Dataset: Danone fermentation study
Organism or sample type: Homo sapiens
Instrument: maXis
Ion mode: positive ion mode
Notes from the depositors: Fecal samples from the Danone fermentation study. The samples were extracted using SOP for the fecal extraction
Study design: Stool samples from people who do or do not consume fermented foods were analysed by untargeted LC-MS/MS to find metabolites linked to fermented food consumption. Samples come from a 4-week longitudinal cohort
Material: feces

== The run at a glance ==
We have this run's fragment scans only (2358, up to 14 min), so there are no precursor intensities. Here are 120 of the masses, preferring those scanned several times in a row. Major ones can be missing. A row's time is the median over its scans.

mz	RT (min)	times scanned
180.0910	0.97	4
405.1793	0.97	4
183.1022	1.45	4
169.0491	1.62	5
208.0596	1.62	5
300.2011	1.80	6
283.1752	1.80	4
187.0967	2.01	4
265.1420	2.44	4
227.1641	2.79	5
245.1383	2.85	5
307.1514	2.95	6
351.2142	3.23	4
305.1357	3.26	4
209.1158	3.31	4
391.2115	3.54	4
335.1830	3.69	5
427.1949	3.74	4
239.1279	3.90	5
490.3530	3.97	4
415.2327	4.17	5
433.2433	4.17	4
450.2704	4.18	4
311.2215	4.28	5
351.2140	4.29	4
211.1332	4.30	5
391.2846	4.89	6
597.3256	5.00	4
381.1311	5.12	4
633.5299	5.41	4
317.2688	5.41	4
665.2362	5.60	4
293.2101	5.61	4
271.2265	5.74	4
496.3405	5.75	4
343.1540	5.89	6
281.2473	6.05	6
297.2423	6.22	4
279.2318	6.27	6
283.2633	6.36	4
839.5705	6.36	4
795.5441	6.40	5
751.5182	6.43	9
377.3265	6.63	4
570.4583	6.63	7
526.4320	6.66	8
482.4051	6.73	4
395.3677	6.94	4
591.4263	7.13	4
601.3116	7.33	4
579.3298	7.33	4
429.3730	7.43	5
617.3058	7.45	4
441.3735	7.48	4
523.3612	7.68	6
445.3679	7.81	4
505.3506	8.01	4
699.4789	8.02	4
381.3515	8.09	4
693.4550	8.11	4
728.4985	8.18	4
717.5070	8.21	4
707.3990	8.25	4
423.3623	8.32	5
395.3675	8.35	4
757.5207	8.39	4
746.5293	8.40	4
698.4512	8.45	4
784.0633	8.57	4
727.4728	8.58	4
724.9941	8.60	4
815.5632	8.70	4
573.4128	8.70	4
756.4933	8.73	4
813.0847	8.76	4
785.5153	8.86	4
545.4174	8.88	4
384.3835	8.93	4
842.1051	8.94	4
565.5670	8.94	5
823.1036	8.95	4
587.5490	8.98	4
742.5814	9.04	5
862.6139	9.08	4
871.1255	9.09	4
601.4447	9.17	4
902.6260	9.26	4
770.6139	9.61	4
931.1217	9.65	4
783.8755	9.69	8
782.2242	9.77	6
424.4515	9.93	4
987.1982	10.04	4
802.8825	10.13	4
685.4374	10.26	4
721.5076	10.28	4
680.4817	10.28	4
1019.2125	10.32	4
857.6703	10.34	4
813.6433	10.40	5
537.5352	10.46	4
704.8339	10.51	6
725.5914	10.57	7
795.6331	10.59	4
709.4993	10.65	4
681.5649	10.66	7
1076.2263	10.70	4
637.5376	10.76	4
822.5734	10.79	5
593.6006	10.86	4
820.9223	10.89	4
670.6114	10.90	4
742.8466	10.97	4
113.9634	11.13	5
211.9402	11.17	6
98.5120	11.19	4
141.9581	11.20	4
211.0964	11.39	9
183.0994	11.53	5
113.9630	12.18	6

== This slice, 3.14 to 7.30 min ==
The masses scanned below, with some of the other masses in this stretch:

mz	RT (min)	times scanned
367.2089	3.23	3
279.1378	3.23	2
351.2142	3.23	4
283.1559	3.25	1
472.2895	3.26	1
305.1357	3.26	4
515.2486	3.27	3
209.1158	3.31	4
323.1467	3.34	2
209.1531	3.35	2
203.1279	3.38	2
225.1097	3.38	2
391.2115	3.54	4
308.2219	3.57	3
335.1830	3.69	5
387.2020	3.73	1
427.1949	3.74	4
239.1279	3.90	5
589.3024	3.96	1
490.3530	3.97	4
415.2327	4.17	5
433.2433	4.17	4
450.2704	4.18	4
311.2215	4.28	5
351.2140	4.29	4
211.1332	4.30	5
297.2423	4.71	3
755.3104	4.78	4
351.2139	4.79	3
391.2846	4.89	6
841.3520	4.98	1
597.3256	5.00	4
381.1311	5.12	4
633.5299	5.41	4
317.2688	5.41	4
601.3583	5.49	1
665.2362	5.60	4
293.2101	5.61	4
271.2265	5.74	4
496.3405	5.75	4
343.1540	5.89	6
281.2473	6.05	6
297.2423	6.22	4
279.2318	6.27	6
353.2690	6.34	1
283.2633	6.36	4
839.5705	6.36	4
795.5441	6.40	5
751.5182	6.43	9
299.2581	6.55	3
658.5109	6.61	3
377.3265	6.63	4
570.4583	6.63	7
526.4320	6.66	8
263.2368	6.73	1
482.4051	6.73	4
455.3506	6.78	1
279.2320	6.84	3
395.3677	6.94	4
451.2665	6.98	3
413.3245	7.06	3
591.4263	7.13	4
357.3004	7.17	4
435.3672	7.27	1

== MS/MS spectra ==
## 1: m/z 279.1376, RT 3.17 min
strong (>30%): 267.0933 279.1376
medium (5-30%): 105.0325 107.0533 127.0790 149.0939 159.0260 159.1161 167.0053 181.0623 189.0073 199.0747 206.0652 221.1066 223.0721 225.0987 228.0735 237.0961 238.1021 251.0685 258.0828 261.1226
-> Ion formula C19H19O2+; adduct and structure open. This scan alone may not settle the call. Much of the strong signal is not assigned to this ion.

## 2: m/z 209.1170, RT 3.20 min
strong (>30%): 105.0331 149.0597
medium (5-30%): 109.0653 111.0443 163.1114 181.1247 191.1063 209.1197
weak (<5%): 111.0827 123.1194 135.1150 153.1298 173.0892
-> Ion formula C12H17O3+; adduct and structure open. Likely class: Benzene and substituted derivatives.
Fragment ions:
105.0331 C7H5O+
109.0653 C7H9O+
111.0443 C6H7O2+ loss of C6H10O
149.0597 C9H9O2+ loss of C3H8O
163.1114 C11H15O+ loss of CH2O2
191.1063 C12H15O2+ loss of H2O

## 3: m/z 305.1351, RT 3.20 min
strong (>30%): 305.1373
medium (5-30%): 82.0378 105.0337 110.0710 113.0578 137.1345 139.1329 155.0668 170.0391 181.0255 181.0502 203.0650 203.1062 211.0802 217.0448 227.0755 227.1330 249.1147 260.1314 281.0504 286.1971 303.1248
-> Tentative composition C15H22NaO5+. This scan alone may not settle the call.

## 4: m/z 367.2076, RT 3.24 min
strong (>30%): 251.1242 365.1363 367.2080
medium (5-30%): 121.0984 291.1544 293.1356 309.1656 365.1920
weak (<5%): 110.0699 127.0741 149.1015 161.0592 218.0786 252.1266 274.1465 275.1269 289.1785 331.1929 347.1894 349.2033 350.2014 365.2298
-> Tentative composition C18H32NaO6+. This scan alone may not settle the call.

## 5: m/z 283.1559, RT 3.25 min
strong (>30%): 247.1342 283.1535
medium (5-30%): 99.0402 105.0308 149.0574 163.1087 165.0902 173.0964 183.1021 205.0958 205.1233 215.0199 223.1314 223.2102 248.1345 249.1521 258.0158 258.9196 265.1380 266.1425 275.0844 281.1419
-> Tentative composition C15H23O5+. This scan alone may not settle the call.

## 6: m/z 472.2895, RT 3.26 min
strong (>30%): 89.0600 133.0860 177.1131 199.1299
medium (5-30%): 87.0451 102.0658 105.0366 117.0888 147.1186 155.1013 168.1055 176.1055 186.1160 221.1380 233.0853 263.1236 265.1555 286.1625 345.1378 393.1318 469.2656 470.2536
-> Tentative composition C24H42NO8+. This scan alone may not settle the call.

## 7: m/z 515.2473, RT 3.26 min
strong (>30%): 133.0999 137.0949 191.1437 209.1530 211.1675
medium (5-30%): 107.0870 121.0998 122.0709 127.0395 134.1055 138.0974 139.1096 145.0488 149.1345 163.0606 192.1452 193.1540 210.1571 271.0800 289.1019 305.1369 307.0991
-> Ion formula C25H39O11+; adduct and structure open. This scan alone may not settle the call.
Fragment ions:
127.0395 C6H7O3+
145.0488 C6H9O4+
163.0606 C6H11O5+
191.1437 C13H19O+
209.1530 C13H21O2+
271.0800 C12H15O7+
305.1369 C17H21O5+

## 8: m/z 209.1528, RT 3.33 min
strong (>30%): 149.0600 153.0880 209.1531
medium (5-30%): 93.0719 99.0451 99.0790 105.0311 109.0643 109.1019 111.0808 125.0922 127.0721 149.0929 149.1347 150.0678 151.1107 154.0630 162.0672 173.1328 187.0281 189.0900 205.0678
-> Tentative composition C13H21O2+. Much of the strong signal is not assigned to this ion.

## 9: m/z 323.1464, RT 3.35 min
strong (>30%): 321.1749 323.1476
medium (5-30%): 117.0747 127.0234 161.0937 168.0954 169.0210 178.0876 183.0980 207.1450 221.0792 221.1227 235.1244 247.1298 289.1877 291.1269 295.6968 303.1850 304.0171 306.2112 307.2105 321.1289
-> Tentative composition C15H24NaO6+. This spectrum alone may not be enough to confirm it.

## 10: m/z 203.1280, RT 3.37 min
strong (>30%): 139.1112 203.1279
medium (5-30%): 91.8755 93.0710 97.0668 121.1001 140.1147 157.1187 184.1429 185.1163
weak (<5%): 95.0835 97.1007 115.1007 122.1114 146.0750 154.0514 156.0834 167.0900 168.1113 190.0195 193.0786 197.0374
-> Likely formula C10H18O4 ([M+H]+, ion C10H19O4+).
Fragment ions:
97.1007 C7H13+
121.1001 C9H13+
139.1112 C9H15O+ loss of CH2O2 + H2O
185.1163 C10H17O3+ loss of H2O
203.1279 C10H19O4+ (precursor)

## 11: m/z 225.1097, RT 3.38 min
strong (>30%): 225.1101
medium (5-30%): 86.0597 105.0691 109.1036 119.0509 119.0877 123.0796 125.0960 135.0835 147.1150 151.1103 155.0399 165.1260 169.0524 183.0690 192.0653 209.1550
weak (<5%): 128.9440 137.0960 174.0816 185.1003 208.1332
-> Elutes with scan 10, and together they fit one molecule, C10H18O4, as [M+H]+ there and [M+Na]+ here. The ion is then C10H18NaO4+.

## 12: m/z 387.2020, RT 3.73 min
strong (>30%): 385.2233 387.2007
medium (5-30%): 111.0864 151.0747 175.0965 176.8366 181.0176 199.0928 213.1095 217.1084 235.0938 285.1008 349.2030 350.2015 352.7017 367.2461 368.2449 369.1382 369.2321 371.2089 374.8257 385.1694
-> No annotation.

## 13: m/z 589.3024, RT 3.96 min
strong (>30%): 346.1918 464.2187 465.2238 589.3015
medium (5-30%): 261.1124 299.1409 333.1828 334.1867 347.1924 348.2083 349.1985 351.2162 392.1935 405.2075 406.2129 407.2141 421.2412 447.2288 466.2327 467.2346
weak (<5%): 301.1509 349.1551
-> Likely formula C33H40N4O6 ([M+H]+, ion C33H41N4O6+). Likely class: Tetrapyrroles and derivatives.
Fragment ions:
299.1409 C20H17N3+•
301.1509 C12H21N4O5+
334.1867 C18H26N2O4+•
346.1918 C22H24N3O+
349.1551 C21H21N2O3+
349.1985 C18H27N3O4+•
405.2075 C26H29O4+
406.2129 C24H28N3O3+
421.2412 C30H31NO+•
447.2288 C27H31N2O4+
464.2187 C26H30N3O5+
465.2238 C26H31N3O5+•
466.2327 C26H32N3O5+
589.3015 C33H41N4O6+ (precursor)
Candidates for C33H40N4O6 [M+H]+, with the chance of each:
CC=C1C(=CC2=NC(=Cc3[nH]c(CC4NC(=O)C(CC)=C4C)c(C)c3CCC(=O)O)C(CCC(=O)O)=C2C)NC(=O)C1C (in silico) 11%
other 89%

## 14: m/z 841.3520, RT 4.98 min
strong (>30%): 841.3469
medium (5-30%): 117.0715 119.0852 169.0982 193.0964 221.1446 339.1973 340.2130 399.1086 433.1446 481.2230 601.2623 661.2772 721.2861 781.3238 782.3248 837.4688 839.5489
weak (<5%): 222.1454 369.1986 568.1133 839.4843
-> Tentative composition C38H58NaO19+. This scan alone may not settle the call.
Fragment ions:
119.0852 C9H11+
481.2230 C19H38NaO12+
601.2623 C30H42NaO11+
781.3238 C36H54NaO17+ loss of C2H4O2
841.3469 C38H58NaO19+ (precursor)

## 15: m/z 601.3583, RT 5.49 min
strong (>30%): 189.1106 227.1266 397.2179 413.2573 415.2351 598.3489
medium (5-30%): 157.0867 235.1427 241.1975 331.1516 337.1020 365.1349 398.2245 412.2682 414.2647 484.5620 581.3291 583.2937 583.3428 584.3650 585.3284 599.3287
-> By mass alone: 157.0867 C8H13O3+.

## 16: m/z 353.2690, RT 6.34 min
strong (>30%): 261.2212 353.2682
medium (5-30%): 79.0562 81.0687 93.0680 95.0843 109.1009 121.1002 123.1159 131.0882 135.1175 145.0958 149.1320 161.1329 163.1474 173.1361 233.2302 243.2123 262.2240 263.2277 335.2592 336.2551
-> Likely formula C21H36O4 ([M+H]+, ion C21H37O4+). Likely class: Fatty Acyls.
Fragment ions:
109.1009 C8H13+
121.1002 C9H13+
123.1159 C9H15+
135.1175 C10H15+
149.1320 C11H17+
161.1329 C12H17+
163.1474 C12H19+
261.2212 C18H29O+ loss of C3H8O3
335.2592 C21H35O3+ loss of H2O
353.2682 C21H37O4+ (precursor)

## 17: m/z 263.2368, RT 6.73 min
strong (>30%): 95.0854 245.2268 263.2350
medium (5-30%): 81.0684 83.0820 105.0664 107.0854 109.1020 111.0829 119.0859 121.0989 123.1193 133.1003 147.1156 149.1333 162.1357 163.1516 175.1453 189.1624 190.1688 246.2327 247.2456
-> Ion formula C18H31O+; adduct and structure open. May be an in-source fragment.
Fragment ions:
95.0854 C7H11+
107.0854 C8H11+
109.1020 C8H13+
119.0859 C9H11+
133.1003 C10H13+
149.1333 C11H17+
245.2268 C18H29+ loss of H2O
263.2350 C18H31O+ (precursor)

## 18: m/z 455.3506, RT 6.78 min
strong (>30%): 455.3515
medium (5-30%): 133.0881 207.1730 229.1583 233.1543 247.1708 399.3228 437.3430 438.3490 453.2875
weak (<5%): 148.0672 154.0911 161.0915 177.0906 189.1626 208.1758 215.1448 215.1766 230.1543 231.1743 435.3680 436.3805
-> Ion formula C30H47O3+; adduct and structure open.
Fragment ions:
177.0906 C11H13O2+
189.1626 C14H21+
207.1730 C14H23O+
229.1583 C16H21O+
231.1743 C16H23O+
233.1543 C15H21O2+
437.3430 C30H45O2+ loss of H2O
438.3490 C30H46O2+•
455.3515 C30H47O3+ (precursor)

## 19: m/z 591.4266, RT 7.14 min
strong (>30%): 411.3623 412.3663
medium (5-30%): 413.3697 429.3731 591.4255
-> Likely formula C35H58O7 ([M+H]+, ion C35H59O7+).
Fragment ions:
411.3623 C29H47O+
429.3731 C29H49O2+
591.4255 C35H59O7+ (precursor)
Candidates for C35H58O7 [M+H]+, with the chance of each:
CCC(CCC(C)C1CCC2C3C(=O)C=C4CC(OC5OC(CO)C(O)C(O)C5O)CCC4(C)C3CCC12C)C(C)C 47%
other 53%

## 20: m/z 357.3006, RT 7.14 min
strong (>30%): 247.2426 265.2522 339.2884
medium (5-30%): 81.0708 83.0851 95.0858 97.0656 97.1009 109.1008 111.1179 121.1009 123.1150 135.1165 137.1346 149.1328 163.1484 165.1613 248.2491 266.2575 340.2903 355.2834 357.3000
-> [M+H]+ of MG 18:1, C21H40O4; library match, given at the level the spectrum supports. The chain is known only by its carbons and double bonds. Class: monoacylglycerol.
Fragment ions:
81.0708 C6H9+
83.0851 C6H11+
95.0858 C7H11+
97.0656 C6H9O+
97.1009 C7H13+
109.1008 C8H13+
121.1009 C9H13+
135.1165 C10H15+
149.1328 C11H17+
163.1484 C12H19+
247.2426 C18H31+
265.2522 C18H33O+ loss of C3H8O3
339.2884 C21H39O3+ loss of H2O
357.3000 C21H41O4+ (precursor)

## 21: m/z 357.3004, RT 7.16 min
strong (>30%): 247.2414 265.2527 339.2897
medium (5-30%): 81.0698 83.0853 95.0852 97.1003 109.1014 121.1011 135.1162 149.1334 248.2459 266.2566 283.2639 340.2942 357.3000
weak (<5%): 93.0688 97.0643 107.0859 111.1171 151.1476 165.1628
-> MG 18:1, C21H40O4, [M+H]+ (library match). (monoacylglycerol).
Fragment ions:
81.0698 C6H9+
83.0853 C6H11+
93.0688 C7H9+
95.0852 C7H11+
97.0643 C6H9O+
97.1003 C7H13+
107.0859 C8H11+
109.1014 C8H13+
111.1171 C8H15+
121.1011 C9H13+
135.1162 C10H15+
151.1476 C11H19+
165.1628 C12H21+
247.2414 C18H31+
265.2527 C18H33O+ loss of C3H8O3
283.2639 C18H35O2+ loss of C3H6O2
339.2897 C21H39O3+ loss of H2O
357.3000 C21H41O4+ (precursor)

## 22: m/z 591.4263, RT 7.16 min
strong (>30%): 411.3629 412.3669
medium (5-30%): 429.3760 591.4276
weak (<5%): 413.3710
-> Likely formula C35H58O7 ([M+H]+, ion C35H59O7+).
Fragment ions:
411.3629 C29H47O+
Candidates for C35H58O7 [M+H]+, with the chance of each:
CCC(CCC(C)C1CCC2C3C(=O)C=C4CC(OC5OC(CO)C(O)C(O)C5O)CCC4(C)C3CCC12C)C(C)C 47%
other 53%

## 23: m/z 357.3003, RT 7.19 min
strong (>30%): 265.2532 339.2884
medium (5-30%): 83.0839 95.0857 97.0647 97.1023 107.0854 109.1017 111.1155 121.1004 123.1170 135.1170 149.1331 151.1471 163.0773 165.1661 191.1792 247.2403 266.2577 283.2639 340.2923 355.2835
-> Level 3: C21H40O4 | [M+H]+ | MG 18:1 or isomer. Class: monoacylglycerol.
Fragment ions:
95.0857 C7H11+
97.0647 C6H9O+
107.0854 C8H11+
109.1017 C8H13+
121.1004 C9H13+
123.1170 C9H15+
135.1170 C10H15+
149.1331 C11H17+
151.1471 C11H19+
191.1792 C14H23+
265.2532 C18H33O+ loss of C3H8O3
283.2639 C18H35O2+ loss of C3H6O2
339.2884 C21H39O3+ loss of H2O

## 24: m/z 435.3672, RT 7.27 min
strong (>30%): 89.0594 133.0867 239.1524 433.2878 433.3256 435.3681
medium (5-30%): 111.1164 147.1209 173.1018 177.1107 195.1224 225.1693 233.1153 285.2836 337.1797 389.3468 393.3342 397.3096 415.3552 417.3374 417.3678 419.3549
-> By mass alone: 133.0867 C6H13O3+, 111.1164 C8H15+, 89.0594 C4H9O2+.

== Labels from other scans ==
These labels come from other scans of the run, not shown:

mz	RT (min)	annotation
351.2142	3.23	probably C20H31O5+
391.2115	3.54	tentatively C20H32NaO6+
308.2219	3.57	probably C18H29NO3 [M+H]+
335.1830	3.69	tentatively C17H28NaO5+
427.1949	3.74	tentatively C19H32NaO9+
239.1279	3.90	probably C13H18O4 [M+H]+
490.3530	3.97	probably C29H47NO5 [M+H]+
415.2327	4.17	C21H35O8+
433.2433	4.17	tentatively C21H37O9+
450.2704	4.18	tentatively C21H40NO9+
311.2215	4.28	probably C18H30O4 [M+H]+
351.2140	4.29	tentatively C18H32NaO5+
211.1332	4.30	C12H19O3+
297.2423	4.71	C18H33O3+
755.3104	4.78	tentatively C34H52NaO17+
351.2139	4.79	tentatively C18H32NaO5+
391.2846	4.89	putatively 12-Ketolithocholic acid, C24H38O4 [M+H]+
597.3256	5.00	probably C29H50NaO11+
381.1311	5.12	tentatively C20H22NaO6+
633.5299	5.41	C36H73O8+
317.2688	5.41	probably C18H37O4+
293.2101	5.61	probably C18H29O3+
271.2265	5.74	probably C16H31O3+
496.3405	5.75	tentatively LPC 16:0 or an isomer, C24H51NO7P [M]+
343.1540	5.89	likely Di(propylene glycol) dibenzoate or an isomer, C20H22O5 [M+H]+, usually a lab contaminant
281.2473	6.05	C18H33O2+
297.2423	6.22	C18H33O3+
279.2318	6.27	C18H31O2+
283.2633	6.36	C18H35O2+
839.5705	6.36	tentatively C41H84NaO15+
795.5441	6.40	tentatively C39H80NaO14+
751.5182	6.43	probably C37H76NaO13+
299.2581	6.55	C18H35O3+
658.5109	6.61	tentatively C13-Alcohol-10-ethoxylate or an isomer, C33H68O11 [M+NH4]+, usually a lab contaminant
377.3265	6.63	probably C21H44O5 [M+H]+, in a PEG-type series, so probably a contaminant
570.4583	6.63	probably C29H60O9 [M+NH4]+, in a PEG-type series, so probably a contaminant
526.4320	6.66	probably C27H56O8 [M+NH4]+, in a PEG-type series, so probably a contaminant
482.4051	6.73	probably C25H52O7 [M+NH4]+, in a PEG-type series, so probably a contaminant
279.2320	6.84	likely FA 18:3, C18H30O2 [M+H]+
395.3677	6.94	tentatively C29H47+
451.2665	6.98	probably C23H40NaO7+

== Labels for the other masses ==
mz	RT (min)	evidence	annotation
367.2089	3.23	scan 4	tentatively C18H32NaO6+
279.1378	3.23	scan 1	probably C19H19O2+ (the spectrum may be mixed)
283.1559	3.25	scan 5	tentatively C15H23O5+
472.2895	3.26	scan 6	tentatively C24H42NO8+
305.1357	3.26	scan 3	tentatively C15H22NaO5+
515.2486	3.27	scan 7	probably C25H39O11+
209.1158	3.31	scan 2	C12H17O3+
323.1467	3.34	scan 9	tentatively C15H24NaO6+
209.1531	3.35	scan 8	tentatively C13H21O2+ (the spectrum may be mixed)
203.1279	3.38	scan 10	probably C10H18O4 [M+H]+
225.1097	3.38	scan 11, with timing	probably [M+Na]+ of the molecule that gives 203.1279 (C10H18O4)
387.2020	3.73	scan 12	unassigned
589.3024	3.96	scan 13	probably C33H40N4O6 [M+H]+
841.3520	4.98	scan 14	tentatively C38H58NaO19+
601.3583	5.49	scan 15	unassigned
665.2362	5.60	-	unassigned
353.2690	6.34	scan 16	probably C21H36O4 [M+H]+
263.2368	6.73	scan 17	C18H31O+
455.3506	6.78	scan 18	C30H47O3+
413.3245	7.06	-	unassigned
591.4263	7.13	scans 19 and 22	probably C35H58O7 [M+H]+
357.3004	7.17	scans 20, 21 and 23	putatively MG 18:1, C21H40O4 [M+H]+
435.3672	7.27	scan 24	unassigned

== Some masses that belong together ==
- At 3.38 min, 2 masses probably come from one molecule, C10H18O4: 203.1279 [M+H]+ and 225.1097 [M+Na]+.